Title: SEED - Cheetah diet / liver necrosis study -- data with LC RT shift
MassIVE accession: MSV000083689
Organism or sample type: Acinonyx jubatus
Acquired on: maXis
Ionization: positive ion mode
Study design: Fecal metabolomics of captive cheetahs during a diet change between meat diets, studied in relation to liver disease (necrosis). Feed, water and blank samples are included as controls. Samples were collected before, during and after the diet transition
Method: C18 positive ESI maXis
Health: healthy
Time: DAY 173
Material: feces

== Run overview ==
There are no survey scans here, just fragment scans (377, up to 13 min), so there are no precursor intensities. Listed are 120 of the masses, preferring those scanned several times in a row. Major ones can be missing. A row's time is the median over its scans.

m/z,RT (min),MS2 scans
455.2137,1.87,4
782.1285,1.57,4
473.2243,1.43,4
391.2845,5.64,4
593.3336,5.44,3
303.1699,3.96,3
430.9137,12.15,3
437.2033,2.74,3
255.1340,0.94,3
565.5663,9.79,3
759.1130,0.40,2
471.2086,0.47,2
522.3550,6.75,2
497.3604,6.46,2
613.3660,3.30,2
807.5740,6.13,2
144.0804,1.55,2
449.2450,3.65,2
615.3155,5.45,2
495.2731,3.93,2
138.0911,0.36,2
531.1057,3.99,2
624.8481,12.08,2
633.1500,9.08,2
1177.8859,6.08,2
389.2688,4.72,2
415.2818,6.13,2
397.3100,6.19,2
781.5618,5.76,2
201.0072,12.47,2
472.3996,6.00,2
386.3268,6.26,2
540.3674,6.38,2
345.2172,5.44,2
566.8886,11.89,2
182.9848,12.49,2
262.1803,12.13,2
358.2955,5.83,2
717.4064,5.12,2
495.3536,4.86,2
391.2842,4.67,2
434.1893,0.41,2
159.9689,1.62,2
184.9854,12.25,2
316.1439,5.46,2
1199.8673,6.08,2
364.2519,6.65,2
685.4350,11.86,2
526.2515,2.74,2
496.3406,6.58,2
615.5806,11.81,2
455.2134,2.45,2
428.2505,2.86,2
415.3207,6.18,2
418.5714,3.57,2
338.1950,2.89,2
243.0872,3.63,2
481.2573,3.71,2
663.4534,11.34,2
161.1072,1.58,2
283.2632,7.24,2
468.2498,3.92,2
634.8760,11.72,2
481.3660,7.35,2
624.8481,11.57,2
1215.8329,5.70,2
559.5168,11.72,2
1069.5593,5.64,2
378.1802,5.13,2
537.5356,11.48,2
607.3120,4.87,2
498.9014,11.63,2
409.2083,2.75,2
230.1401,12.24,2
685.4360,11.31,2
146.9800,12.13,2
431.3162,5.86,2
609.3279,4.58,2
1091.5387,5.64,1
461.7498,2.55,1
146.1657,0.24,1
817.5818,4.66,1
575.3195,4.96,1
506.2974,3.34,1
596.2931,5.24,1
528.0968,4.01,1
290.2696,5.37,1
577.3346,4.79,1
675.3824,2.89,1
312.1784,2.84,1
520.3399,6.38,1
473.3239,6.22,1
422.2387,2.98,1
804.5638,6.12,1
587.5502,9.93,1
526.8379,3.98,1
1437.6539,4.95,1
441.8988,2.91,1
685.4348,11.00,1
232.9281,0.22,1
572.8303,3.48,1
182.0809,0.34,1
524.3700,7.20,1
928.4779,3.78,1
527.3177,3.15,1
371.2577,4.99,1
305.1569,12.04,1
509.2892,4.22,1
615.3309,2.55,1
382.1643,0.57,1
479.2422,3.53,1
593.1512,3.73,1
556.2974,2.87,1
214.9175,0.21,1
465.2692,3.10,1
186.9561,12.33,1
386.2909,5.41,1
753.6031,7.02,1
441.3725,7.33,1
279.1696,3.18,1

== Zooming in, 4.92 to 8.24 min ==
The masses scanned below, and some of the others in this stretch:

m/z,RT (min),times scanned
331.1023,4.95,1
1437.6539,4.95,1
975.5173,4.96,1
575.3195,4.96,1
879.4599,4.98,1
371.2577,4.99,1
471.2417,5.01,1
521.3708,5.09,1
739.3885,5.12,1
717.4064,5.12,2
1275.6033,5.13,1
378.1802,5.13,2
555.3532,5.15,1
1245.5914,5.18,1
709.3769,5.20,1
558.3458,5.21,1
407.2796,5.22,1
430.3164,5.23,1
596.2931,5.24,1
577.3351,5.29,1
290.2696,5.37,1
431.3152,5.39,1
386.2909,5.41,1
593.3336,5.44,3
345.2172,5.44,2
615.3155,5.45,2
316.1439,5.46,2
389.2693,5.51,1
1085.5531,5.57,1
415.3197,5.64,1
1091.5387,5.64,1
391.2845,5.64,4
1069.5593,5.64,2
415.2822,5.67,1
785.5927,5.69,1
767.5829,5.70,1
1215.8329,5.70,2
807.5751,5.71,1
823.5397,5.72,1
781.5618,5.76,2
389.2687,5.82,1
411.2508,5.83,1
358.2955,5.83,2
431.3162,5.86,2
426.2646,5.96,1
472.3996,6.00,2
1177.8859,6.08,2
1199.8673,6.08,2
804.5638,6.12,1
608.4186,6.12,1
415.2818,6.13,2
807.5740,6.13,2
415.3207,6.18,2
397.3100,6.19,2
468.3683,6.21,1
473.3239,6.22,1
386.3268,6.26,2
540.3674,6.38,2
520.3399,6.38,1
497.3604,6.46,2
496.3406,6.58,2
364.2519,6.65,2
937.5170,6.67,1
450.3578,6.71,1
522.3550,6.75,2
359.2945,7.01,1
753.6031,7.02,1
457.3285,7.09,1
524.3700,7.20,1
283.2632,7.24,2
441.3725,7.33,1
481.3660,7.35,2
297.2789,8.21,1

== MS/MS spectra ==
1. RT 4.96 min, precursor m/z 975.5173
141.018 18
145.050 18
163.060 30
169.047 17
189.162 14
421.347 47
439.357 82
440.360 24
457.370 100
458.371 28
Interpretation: C48H79O20+; most likely C48H78O20 as [M+H]+. No structure assigned. (p = 0.95).
Assigned peaks:
  141.018: C6H5O4+
  145.050: C6H9O4+
  163.060: C6H11O5+
  421.347: C30H45O+
  439.357: C30H47O2+

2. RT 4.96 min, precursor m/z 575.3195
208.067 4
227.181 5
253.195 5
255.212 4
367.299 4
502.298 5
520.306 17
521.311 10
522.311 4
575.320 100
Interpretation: Best ion formula, uncertain: C30H48NaO9+. This ion alone may not settle the call.

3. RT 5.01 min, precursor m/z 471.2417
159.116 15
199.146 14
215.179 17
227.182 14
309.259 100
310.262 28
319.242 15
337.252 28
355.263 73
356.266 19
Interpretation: Best ion formula, uncertain: C24H39O7S+. This ion alone may not settle the call.

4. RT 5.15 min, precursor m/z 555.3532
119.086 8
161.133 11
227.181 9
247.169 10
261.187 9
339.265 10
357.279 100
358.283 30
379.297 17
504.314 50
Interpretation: C30H51O9+; most likely C30H50O9 as [M+H]+. No structure assigned. (p = 0.89). Class: Steroids and steroid derivatives.
Possible structures for C30H50O9 [M+H]+ (probability):
  30% CC(CCC(=O)O)C1CCC2C3CCC4CC(OC5OC(CO)C(O)C(O)C5O)CCC4(C)C3CC(O)C12C
  9% chenodeoxycholic acid-3-O-glucoside, CC(CCC(=O)O)C1CCC2C3C(O)CC4CC(OC5OC(CO)C(O)C(O)C5O)CCC4(C)C3CCC12C
  5% CC(CCC(=O)O)C1CCC2C3CC(OC4OC(CO)C(O)C(O)C4O)C4CC(O)CCC4(C)C3CCC12C
  56% something else
Assigned peaks:
  119.086: C9H11+
  161.133: C12H17+
  247.169: C16H23O2+
  357.279: C24H37O2+
  379.297: C27H39O+

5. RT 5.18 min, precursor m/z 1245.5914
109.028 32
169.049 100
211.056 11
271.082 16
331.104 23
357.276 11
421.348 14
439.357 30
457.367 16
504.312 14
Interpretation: Small ions: 109.028 C6H5O2+.

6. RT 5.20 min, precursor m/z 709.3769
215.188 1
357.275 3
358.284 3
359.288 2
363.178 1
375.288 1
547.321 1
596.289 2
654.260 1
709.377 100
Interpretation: C35H58NaO13+; most likely C35H58O13 as [M+Na]+. No structure assigned. (p = 0.74). Class: Steroids and steroid derivatives. This ion alone may not settle the call.
Assigned peaks:
  357.275: C22H38NaO2+
  363.178: C18H28NaO6+
  547.321: C29H48NaO8+
  709.377: C35H58NaO13+ precursor

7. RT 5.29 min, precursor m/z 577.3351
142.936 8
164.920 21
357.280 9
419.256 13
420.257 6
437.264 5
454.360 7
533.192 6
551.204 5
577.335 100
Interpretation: Composition C30H50NaO9+; not identified further. This ion alone may not settle the call.

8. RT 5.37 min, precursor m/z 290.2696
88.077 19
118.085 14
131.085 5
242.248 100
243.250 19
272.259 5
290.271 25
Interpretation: Best ion formula, uncertain: C16H36NO3+. (p = 0.50).
Possible structures for C16H36NO3 [M]+ (probability):
  43% dodecyl-hydroxy-bis(2-hydroxyethyl)azanium, CCCCCCCCCCCC[N+](O)(CCO)CCO
  57% something else
Assigned peaks:
  242.248: C15H32NO+
  272.259: C16H34NO2+
  290.271: C16H36NO3+ precursor

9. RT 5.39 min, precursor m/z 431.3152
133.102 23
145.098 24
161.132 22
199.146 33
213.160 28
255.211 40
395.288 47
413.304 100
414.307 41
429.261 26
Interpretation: Composition C27H43O4+; not identified further.

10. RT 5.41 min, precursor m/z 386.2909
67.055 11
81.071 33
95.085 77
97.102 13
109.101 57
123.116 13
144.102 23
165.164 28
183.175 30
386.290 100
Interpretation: C21H40NO5+; most likely C21H39NO5 as [M+H]+. No structure assigned. (p = 0.83).
Assigned peaks:
  67.055: C5H7+
  81.071: C6H9+
  95.085: C7H11+
  97.102: C7H13+
  109.101: C8H13+
  123.116: C9H15+
  144.102: C7H14NO2+
  165.164: C12H21+
  183.175: C12H23O+
  386.290: C21H40NO5+ precursor

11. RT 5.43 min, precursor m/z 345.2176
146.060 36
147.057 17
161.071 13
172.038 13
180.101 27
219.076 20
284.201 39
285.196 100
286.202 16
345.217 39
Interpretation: C20H29N2O3+; most likely C20H28N2O3 as [M+H]+. No structure assigned. A better scan would help confirm this. (p = 0.77).
Assigned peaks:
  146.060: C9H8NO+
  161.071: C9H9N2O+
  172.038: C10H6NO2+
  180.101: C10H14NO2+
  219.076: C11H11N2O3+
  284.201: C19H26NO+
  285.196: C18H25N2O+
  345.217: C20H29N2O3+ precursor

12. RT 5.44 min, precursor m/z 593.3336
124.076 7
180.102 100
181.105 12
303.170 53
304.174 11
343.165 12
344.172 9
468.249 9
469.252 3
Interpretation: Tentatively Urobilinogen, CCC1=C(C)C(Cc2[nH]c(Cc3[nH]c(CC4NC(=O)C(C)=C4CC)c(C)c3CCC(=O)O)c(CCC(=O)O)c2C)NC1=O (C33H44N4O6, [M+H]+). (p = 0.65). Class: Tetrapyrroles and derivatives.
Possible structures for C33H44N4O6 [M+H]+ (probability):
  65% Urobilinogen, CCC1=C(C)C(Cc2[nH]c(Cc3[nH]c(CC4NC(=O)C(C)=C4CC)c(C)c3CCC(=O)O)c(CCC(=O)O)c2C)NC1=O
  6% CCC1=C(C)C(Cc2[nH]c(Cc3[nH]c(CC4NC(=O)C(CC)=C4C)c(C)c3CCC(=O)O)c(CCC(=O)O)c2C)NC1=O
  29% something else
Assigned peaks:
  124.076: C7H10NO+
  180.102: C10H14NO2+
  303.170: C17H23N2O3+
  343.165: C19H23N2O4+
  468.249: C26H34N3O5+

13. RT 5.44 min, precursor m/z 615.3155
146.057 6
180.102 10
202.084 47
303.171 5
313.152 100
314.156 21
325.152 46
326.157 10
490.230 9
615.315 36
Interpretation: Elutes with scan 12, and the two masses fit one molecule, C33H44N4O6, as [M+H]+ there and [M+Na]+ here. Likely Urobilinogen, CCC1=C(C)C(Cc2[nH]c(Cc3[nH]c(CC4NC(=O)C(C)=C4CC)c(C)c3CCC(=O)O)c(CCC(=O)O)c2C)NC1=O (C33H44N4O6, [M+Na]+). (p = 0.71). Class: Tetrapyrroles and derivatives.
Possible structures for C33H44N4O6 [M+Na]+ (probability):
  71% Urobilinogen, CCC1=C(C)C(Cc2[nH]c(Cc3[nH]c(CC4NC(=O)C(C)=C4CC)c(C)c3CCC(=O)O)c(CCC(=O)O)c2C)NC1=O
  8% CCC1=C(C)C(Cc2[nH]c(Cc3[nH]c(CC4NC(=O)C(CC)=C4C)c(C)c3CCC(=O)O)c(CCC(=O)O)c2C)NC1=O
  21% something else
Assigned peaks:
  146.057: C7H9NNaO+
  180.102: C10H14NO2+
  202.084: C10H13NNaO2+
  313.152: C16H22N2NaO3+
  325.152: C17H22N2NaO3+
  490.230: C26H33N3NaO5+
  615.315: C33H44N4NaO6+ precursor

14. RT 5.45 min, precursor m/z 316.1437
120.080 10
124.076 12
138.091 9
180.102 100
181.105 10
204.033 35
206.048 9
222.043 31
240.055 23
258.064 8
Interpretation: Reads as calcium adduct ion (CaC13H26NO5+). (p = 0.51)

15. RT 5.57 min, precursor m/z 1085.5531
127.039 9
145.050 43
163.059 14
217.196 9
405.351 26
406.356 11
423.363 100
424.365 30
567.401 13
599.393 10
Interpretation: [M+H]+ of C54H84O22; probably CC1=C(O)C(=O)CC(OC2CC(C)(C)CC3C4=CCC5C6(C)CCC(OC7OC(C(=O)O)C(O)C(O)C7OC7OC(CO)C(O)C(O)C7OC7OC(CO)C(O)C(O)C7O)C(C)(CO)C6CCC5(C)C4(C)CCC23C)O1 or a near isomer. (p = 0.70). Class: Prenol lipids.
Assigned peaks:
  127.039: C6H7O3+
  145.050: C6H9O4+
  163.059: C6H11O5+
  217.196: C16H25+
  405.351: C30H45+
  423.363: C30H47O+
  599.393: C36H55O7+

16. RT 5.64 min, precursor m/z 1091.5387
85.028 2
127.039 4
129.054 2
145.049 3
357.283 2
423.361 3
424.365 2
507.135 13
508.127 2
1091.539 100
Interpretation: Tentatively Soyasaponin bg, CC1=C(O)C(=O)CC(OC2CC(C)(C)CC3C4=CCC5C6(C)CCC(OC7OC(C(=O)O)C(O)C(O)C7OC7OC(CO)C(O)C(O)C7OC7OC(C)C(O)C(O)C7O)C(C)(CO)C6CCC5(C)C4(C)CCC23C)O1 or a related isomer (C54H84O21, [M+Na]+). (p = 0.70).
Assigned peaks:
  85.028: C4H5O2+
  127.039: C6H7O3+
  129.054: C6H9O3+
  145.049: C6H9O4+
  423.361: C30H47O+
  424.365: C28H49NaO+•
  1091.539: C54H84NaO21+ precursor

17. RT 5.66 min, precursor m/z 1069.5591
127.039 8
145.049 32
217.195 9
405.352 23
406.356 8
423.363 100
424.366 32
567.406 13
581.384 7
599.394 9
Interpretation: Appears at about the same time as scan 16, and together they fit one molecule, C54H84O21, as [M+Na]+ there and [M+H]+ here. [M+H]+ of C54H84O21; probably Soyasaponin bg, CC1=C(O)C(=O)CC(OC2CC(C)(C)CC3C4=CCC5C6(C)CCC(OC7OC(C(=O)O)C(O)C(O)C7OC7OC(CO)C(O)C(O)C7OC7OC(C)C(O)C(O)C7O)C(C)(CO)C6CCC5(C)C4(C)CCC23C)O1 or a near isomer. (p = 0.72).
Assigned peaks:
  127.039: C6H7O3+
  145.049: C6H9O4+
  217.195: C16H25+
  405.352: C30H45+
  423.363: C30H47O+
  599.394: C36H55O7+

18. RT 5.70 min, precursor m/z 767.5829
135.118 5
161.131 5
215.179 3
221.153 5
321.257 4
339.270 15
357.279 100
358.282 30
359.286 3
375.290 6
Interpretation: C48H79O7+; most likely C48H78O7 as [M+H]+. No structure assigned. (p = 0.91). Class: Steroids and steroid derivatives.
Possible structures for C48H78O7 [M+H]+ (probability):
  12% CC(CCC(=O)OC1CCC2(C)C(C1)CC(O)C1C2CCC2(C)C(C(C)CCC(=O)O)CCC12)C1CCC2C3C(O)CC4CC(O)CCC4(C)C3CCC12C
  8% CC(CCC(=O)OC1CCC2(C)C(CCC3C2CC(O)C2(C)C(C(C)CCC(=O)O)CCC32)C1)C1CCC2C3CCC4CC(O)CCC4(C)C3CC(O)C12C
  3% CC(CCC(=O)O)C1CCC2C3C(O)CC4CC(OC(=O)CCC(C)C5CCC6C7CCC8CC(O)CCC8(C)C7CC(O)C56C)CCC4(C)C3CCC12C
  3% CC(CCC(=O)OC1CCC2(C)C(C1)CC(O)C1C2CCC2(C)C(C(C)CCC(=O)O)CCC12)C1CCC2C3CC(O)C4CC(O)CCC4(C)C3CCC12C
  3% CC(CCC(=O)OC1CC2CC(O)CCC2(C)C2CCC3(C)C(C(C)CCC(=O)O)CCC3C12)C1CCC2C3C(O)CC4CC(O)CCC4(C)C3CCC12C
  71% something else
Assigned peaks:
  221.153: C14H21O2+
  357.279: C24H37O2+
  375.290: C24H39O3+

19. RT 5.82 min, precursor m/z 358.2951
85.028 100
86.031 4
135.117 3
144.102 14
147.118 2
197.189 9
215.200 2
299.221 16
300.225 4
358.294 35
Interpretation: Level 3: CAR 13:0 | C20H39NO4 | [M+H]+. The spectrum gives chain length, not branching or attachment site.
Assigned peaks:
  85.028: C4H5O2+
  144.102: C7H14NO2+
  197.189: C13H25O+
  299.221: C17H31O4+
  358.294: C20H40NO4+ precursor

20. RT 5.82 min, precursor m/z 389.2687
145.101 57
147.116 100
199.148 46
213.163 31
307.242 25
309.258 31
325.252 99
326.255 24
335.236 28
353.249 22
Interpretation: Composition C24H37O4+; not identified further. (p = 1.00). Class: Steroids and steroid derivatives.
Assigned peaks:
  145.101: C11H13+
  147.116: C11H15+
  199.148: C15H19+
  213.163: C16H21+
  307.242: C23H31+
  309.258: C23H33+
  325.252: C23H33O+
  335.236: C24H31O+

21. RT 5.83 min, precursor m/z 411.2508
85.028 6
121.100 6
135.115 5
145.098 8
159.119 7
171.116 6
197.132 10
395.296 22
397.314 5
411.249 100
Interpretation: Best ion formula, uncertain: C24H36NaO4+. (p = 0.80). Class: Steroids and steroid derivatives.
Assigned peaks:
  85.028: C4H5O2+
  121.100: C9H13+
  171.116: C13H15+
  197.132: C15H17+
  411.249: C24H36NaO4+ precursor

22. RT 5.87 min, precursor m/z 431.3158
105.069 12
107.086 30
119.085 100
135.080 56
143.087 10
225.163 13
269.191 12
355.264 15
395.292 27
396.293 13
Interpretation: Composition C27H43O4+; not identified further. (p = 1.00).
Assigned peaks:
  105.069: C8H9+
  107.086: C8H11+
  119.085: C9H11+
  135.080: C9H11O+
  225.163: C17H21+
  269.191: C19H25O+
  355.264: C24H35O2+
  395.292: C27H39O2+

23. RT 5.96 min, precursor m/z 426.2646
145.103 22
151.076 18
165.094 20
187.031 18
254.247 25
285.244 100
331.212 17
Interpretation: Losses from the precursor: C2H8NO4P to 285.244. Small ions: 151.076 C9H11O2+.

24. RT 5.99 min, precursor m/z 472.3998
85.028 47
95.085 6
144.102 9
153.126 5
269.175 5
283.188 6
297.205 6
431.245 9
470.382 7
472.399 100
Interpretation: [M+H]+ of CAR 20:0;O, C27H53NO5 (rule-based lipid annotation). The places of the oxygens and of any double bond are not determined.
Assigned peaks:
  85.028: C4H5O2+
  95.085: C7H11+
  144.102: C7H14NO2+
  472.399: C27H54NO5+ precursor

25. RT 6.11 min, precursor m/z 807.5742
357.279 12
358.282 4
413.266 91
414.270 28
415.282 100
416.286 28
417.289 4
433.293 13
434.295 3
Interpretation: Composition C48H80NaO8+; not identified further. (p = 0.96). Class: Steroids and steroid derivatives.
Assigned peaks:
  357.279: C24H37O2+

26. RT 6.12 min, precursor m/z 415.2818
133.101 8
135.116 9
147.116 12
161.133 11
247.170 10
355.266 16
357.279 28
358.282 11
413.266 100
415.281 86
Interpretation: Composition C24H40NaO4+; not identified further.

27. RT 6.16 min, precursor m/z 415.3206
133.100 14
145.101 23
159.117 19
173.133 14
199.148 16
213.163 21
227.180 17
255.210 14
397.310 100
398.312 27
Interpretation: [M+H-2H2O]+ of trihydroxycholestanoic acid (C27H46O5); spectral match. CC(CCCC(C)C1CCC2C3C(O)CC4CC(O)CCC4(C)C3CC(O)C12C)C(=O)O Isomers are not excluded. (Lipids and lipid-like molecules > Steroids and steroid derivatives).
Assigned peaks:
  145.101: C11H13+
  159.117: C12H15+
  173.133: C13H17+
  199.148: C15H19+
  213.163: C16H21+
  227.180: C17H23+
  255.210: C19H27+
  397.310: C27H41O2+

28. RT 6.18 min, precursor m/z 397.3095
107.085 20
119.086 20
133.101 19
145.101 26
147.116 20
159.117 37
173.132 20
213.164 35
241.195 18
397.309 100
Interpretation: Composition C27H41O2+; not identified further. (p = 0.99). Class: Steroids and steroid derivatives.
Assigned peaks:
  107.085: C8H11+
  119.086: C9H11+
  133.101: C10H13+
  145.101: C11H13+
  147.116: C11H15+
  159.117: C12H15+
  173.132: C13H17+
  213.164: C16H21+
  241.195: C18H25+
  397.309: C27H41O2+ precursor

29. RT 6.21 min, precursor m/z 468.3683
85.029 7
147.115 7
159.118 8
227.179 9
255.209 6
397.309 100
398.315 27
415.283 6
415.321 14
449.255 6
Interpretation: Comes out with scan 27, and together they fit one molecule, C27H46O5, as [M+H-2H2O]+ there and [M+NH4]+ here. [M+NH4]+ of C27H46O5; probably trihydroxycholestanoic acid, CC(CCCC(C)C1CCC2C3C(O)CC4CC(O)CCC4(C)C3CC(O)C12C)C(=O)O or a near isomer. (p = 0.76). Class: Steroids and steroid derivatives. A better scan would help confirm this.
Possible structures for C27H46O5 [M+NH4]+ (probability):
  10% trihydroxycholestanoic acid, CC(CCCC(C)C1CCC2C3C(O)CC4CC(O)CCC4(C)C3CC(O)C12C)C(=O)O
  6% CCCC1C(O)C2C(CC(O)C3(C)C(C(C)CCC(=O)O)CCC23)C2(C)CCC(O)CC12
  5% 1beta,3alpha,7alpha-trihydroxy-5beta-cholestan-26-oic acid, CC(CCCC(C)C1CCC2C3C(O)CC4CC(O)CC(O)C4(C)C3CCC12C)C(=O)O
  4% CC(CCCC(C)C1CC(O)C2C3C(O)CC4CC(O)CCC4(C)C3CCC12C)C(=O)O
  75% something else
Assigned peaks:
  227.179: C17H23+
  397.309: C27H41O2+
  415.321: C27H43O3+

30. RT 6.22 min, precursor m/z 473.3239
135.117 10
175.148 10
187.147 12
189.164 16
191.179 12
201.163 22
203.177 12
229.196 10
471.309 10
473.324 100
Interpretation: Likely trihydroxycholestanoic acid, CC(CCCC(C)C1CCC2C3C(O)CC4CC(O)CCC4(C)C3CC(O)C12C)C(=O)O (C27H46O5, [M+Na]+). (p = 0.72). Class: Steroids and steroid derivatives. This ion alone may not settle the call.
Assigned peaks:
  135.117: C10H15+
  175.148: C13H19+
  187.147: C14H19+
  189.164: C14H21+
  191.179: C14H23+
  201.163: C15H21+
  473.324: C27H46NaO5+ precursor

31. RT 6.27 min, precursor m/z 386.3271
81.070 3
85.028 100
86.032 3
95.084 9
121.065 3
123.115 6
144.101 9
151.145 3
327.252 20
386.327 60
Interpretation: Level 3: CAR 15:0 | C22H43NO4 | [M+H]+. Branching and the place of the chain on the backbone are not determined.
Assigned peaks:
  85.028: C4H5O2+
  144.101: C7H14NO2+
  327.252: C19H35O4+
  386.327: C22H44NO4+ precursor

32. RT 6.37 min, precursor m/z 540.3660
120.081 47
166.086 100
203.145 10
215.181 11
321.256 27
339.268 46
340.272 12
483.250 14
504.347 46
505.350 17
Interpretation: Likely Phe-DCA, CC(CCC(=O)NC(Cc1ccccc1)C(=O)O)C1CCC2C3CCC4CC(O)CCC4(C)C3CC(O)C12C (C33H49NO5, [M+H]+). (p = 0.71). Class: Steroids and steroid derivatives.
Possible structures for C33H49NO5 [M+H]+ (probability):
  71% Phe-DCA, CC(CCC(=O)NC(Cc1ccccc1)C(=O)O)C1CCC2C3CCC4CC(O)CCC4(C)C3CC(O)C12C
  4% Phenylalanine conjugated chenodeoxycholic acid, CC(CCC(=O)NC(Cc1ccccc1)C(=O)O)C1CCC2C3C(O)CC4CC(O)CCC4(C)C3CCC12C
  25% something else
Assigned peaks:
  120.081: C8H10N+ phenylalanine immonium
  166.086: C9H12NO2+ from *NC(Cc1ccccc1)C(=O)O
  321.256: C24H33+
  339.268: C24H35O+
  504.347: C33H46NO3+

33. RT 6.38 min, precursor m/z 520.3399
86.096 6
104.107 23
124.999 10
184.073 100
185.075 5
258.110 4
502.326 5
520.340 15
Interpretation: Lipid: LPC 18:2 (C26H50NO7P, [M+H]+). Double-bond position and branching are not determined.
Assigned peaks:
  86.096: C5H12N+
  104.107: C5H14NO+
  124.999: C2H6O4P+
  184.073: C5H15NO4P+
  258.110: C8H21NO6P+
  520.340: C26H51NO7P+ precursor

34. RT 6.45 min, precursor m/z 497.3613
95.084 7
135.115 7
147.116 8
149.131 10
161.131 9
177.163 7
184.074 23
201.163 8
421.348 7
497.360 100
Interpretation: Small ions: 147.116 C11H15+.

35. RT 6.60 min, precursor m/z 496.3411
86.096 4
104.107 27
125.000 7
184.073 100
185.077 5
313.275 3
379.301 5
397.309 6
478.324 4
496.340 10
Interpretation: Level 3: LPC 16:0 | C24H50NO7P | [M+H]+. The spectrum gives chain length, not branching or attachment site.
Assigned peaks:
  86.096: C5H12N+
  104.107: C5H14NO+
  125.000: C2H6O4P+
  184.073: C5H15NO4P+
  496.340: C24H51NO7P+ precursor

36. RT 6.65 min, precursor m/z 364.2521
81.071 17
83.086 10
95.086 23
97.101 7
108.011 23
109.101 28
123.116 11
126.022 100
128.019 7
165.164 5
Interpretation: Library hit: Tau-C16:0; C18H37NO4S; [M+H]+; C(CCCCCCCCCCC)CCCC(=O)NCCS(=O)(=O)O. The spectrum does not place double bonds or branches. (Fatty Acyls).
Assigned peaks:
  83.086: C6H11+
  95.086: C7H11+
  97.101: C7H13+
  108.011: C2H6NO2S+
  109.101: C8H13+
  123.116: C9H15+
  126.022: C2H8NO3S+

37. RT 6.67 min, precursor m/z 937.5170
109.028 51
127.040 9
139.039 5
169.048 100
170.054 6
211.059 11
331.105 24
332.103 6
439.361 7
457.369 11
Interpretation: Composition C49H77O17+; not identified further. (p = 0.94). Class: Prenol lipids.
Assigned peaks:
  109.028: C6H5O2+
  139.039: C7H7O3+
  169.048: C8H9O4+
  211.059: C10H11O5+
  457.369: C30H49O3+

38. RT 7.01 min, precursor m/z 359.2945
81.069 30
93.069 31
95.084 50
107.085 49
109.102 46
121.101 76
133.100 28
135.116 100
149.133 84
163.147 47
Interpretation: Tentatively Lithocholic acid, CC(CCC(=O)O)C1CCC2C3CCC4CC(O)CCC4(C)C3CCC12C (C24H40O3, [M+H-H2O]+). (p = 0.60). Class: Steroids and steroid derivatives.
Possible structures for C24H40O3 [M+H-H2O]+ (probability):
  60% Lithocholic acid, CC(CCC(=O)O)C1CCC2C3CCC4CC(O)CCC4(C)C3CCC12C
  4% CC(CCC(=O)O)C1CCC2C3CCC4CCCC(O)C4(C)C3CCC12C
  3% 7alpha-Hydroxy-5beta-cholan-24-oic Acid, CC(CCC(=O)O)C1CCC2C3C(O)CC4CCCCC4(C)C3CCC12C
  33% something else
Assigned peaks:
  81.069: C6H9+
  93.069: C7H9+
  95.084: C7H11+
  107.085: C8H11+
  109.102: C8H13+
  121.101: C9H13+
  133.100: C10H13+
  135.116: C10H15+
  149.133: C11H17+
  163.147: C12H19+

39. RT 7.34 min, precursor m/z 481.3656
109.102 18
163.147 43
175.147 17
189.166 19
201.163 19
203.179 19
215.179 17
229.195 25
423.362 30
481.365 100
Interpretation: C30H50NaO3+; most likely C30H50O3 as [M+Na]+. No structure assigned. (p = 0.86).
Assigned peaks:
  109.102: C8H13+
  163.147: C12H19+
  175.147: C13H19+
  201.163: C15H21+
  203.179: C15H23+
  215.179: C16H23+
  229.195: C17H25+
  423.362: C30H47O+
  481.365: C30H50NaO3+ precursor

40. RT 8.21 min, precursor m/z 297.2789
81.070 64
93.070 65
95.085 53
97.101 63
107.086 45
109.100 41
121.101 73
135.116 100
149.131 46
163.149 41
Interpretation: C19H37O2+; most likely C19H36O2 as [M+H]+. No structure assigned. (p = 0.82). Class: Fatty Acyls.
Assigned peaks:
  81.070: C6H9+
  93.070: C7H9+
  95.085: C7H11+
  97.101: C7H13+
  121.101: C9H13+
  135.116: C10H15+
  163.149: C12H19+

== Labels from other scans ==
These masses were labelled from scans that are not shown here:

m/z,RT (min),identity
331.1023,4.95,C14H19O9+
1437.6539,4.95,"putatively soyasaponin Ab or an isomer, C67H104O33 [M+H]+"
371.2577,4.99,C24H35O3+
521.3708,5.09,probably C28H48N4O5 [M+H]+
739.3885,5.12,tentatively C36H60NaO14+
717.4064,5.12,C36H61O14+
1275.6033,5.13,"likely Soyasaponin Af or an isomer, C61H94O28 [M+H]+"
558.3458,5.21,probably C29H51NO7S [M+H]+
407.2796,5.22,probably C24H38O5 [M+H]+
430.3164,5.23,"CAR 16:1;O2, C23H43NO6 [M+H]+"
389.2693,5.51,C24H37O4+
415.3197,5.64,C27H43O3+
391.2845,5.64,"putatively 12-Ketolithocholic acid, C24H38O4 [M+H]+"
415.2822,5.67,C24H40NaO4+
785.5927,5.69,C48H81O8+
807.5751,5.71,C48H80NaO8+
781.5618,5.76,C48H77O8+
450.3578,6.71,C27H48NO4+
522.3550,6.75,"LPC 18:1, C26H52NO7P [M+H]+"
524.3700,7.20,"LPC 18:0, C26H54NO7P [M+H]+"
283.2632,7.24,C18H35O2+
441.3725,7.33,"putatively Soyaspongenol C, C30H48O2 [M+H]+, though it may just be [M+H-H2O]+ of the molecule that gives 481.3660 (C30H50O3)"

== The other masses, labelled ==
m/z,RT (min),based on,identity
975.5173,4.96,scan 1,probably C48H78O20 [M+H]+
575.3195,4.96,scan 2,tentatively C30H48NaO9+
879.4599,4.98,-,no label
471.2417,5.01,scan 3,tentatively C24H39O7S+
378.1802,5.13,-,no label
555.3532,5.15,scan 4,probably C30H50O9 [M+H]+
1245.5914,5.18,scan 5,no label
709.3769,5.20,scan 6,probably C35H58O13 [M+Na]+
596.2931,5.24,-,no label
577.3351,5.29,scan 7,probably C30H50NaO9+
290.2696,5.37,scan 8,tentatively C16H36NO3+
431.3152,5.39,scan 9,probably C27H43O4+
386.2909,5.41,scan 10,probably C21H39NO5 [M+H]+
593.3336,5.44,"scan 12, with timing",probably [M+H]+ of the molecule that gives 615.3155 (likely Urobilinogen)
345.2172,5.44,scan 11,probably C20H28N2O3 [M+H]+
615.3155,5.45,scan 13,"likely Urobilinogen, C33H44N4O6 [M+Na]+"
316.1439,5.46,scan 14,probably a calcium adduct ion
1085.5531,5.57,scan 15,"likely CC1=C(O)C(=O)CC(OC2CC(C)(C)CC3C4=CCC5C6(C)CCC(OC7OC(C(=O)O)C(O)C(O)C7OC7OC(CO)C(O)C(O)C7OC7OC(CO)C(O)C(O)C7O)C(C)(CO)C6CCC5(C)C4(C)CCC23C)O1 or an isomer, C54H84O22 [M+H]+"
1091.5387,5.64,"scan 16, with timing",probably [M+Na]+ of the molecule that gives 1069.5593 (likely Soyasaponin bg or an isomer)
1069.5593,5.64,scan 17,"likely Soyasaponin bg or an isomer, C54H84O21 [M+H]+"
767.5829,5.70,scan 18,probably C48H78O7 [M+H]+
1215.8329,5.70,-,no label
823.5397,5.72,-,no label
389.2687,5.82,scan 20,C24H37O4+
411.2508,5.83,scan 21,tentatively C24H36NaO4+
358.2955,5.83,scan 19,"CAR 13:0, C20H39NO4 [M+H]+"
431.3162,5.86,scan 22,C27H43O4+
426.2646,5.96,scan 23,no label
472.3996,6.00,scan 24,"CAR 20:0;O, C27H53NO5 [M+H]+"
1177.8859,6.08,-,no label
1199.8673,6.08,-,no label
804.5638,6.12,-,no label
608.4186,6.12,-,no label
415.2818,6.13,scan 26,probably C24H40NaO4+
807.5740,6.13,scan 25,C48H80NaO8+
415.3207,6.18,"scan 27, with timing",probably [M+H-2H2O]+ of the molecule that gives 468.3683 (likely trihydroxycholestanoic acid or an isomer)
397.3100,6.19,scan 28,C27H41O2+
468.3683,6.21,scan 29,"likely trihydroxycholestanoic acid or an isomer, C27H46O5 [M+NH4]+"
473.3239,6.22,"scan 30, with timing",probably [M+Na]+ of the molecule that gives 468.3683 (likely trihydroxycholestanoic acid or an isomer)
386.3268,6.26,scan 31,"CAR 15:0, C22H43NO4 [M+H]+"
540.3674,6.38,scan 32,"likely Phe-DCA, C33H49NO5 [M+H]+"
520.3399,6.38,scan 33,"LPC 18:2, C26H50NO7P [M+H]+"
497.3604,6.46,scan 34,no label
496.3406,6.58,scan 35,"LPC 16:0, C24H50NO7P [M+H]+"
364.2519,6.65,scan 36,"putatively Tau-C16:0 or an isomer, C18H37NO4S [M+H]+"
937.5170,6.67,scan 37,C49H77O17+
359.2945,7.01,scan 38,"tentatively Lithocholic acid, C24H40O3 [M+H-H2O]+"
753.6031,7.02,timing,probably [2M+H]+ of the molecule that gives 359.2945 (tentatively Lithocholic acid)
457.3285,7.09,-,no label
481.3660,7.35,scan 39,probably C30H50O3 [M+Na]+
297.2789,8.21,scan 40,probably C19H36O2 [M+H]+

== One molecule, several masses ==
- At 5.45 min, 2 masses probably come from one molecule, likely Urobilinogen (C33H44N4O6): 615.3155 [M+Na]+ and 593.3336 [M+H]+.
- At 5.64 min, 2 masses probably come from one molecule, likely Soyasaponin bg or an isomer (C54H84O21): 1069.5593 [M+H]+ and 1091.5387 [M+Na]+.
- At 6.21 min, 3 masses probably come from one molecule, likely trihydroxycholestanoic acid or an isomer (C27H46O5): 468.3683 [M+NH4]+, 473.3239 [M+Na]+ and 415.3207 [M+H-2H2O]+.
- At 7.01 min, 2 masses probably come from one molecule, tentatively Lithocholic acid (C24H40O3): 359.2945 [M+H-H2O]+ and 753.6031 [2M+H]+.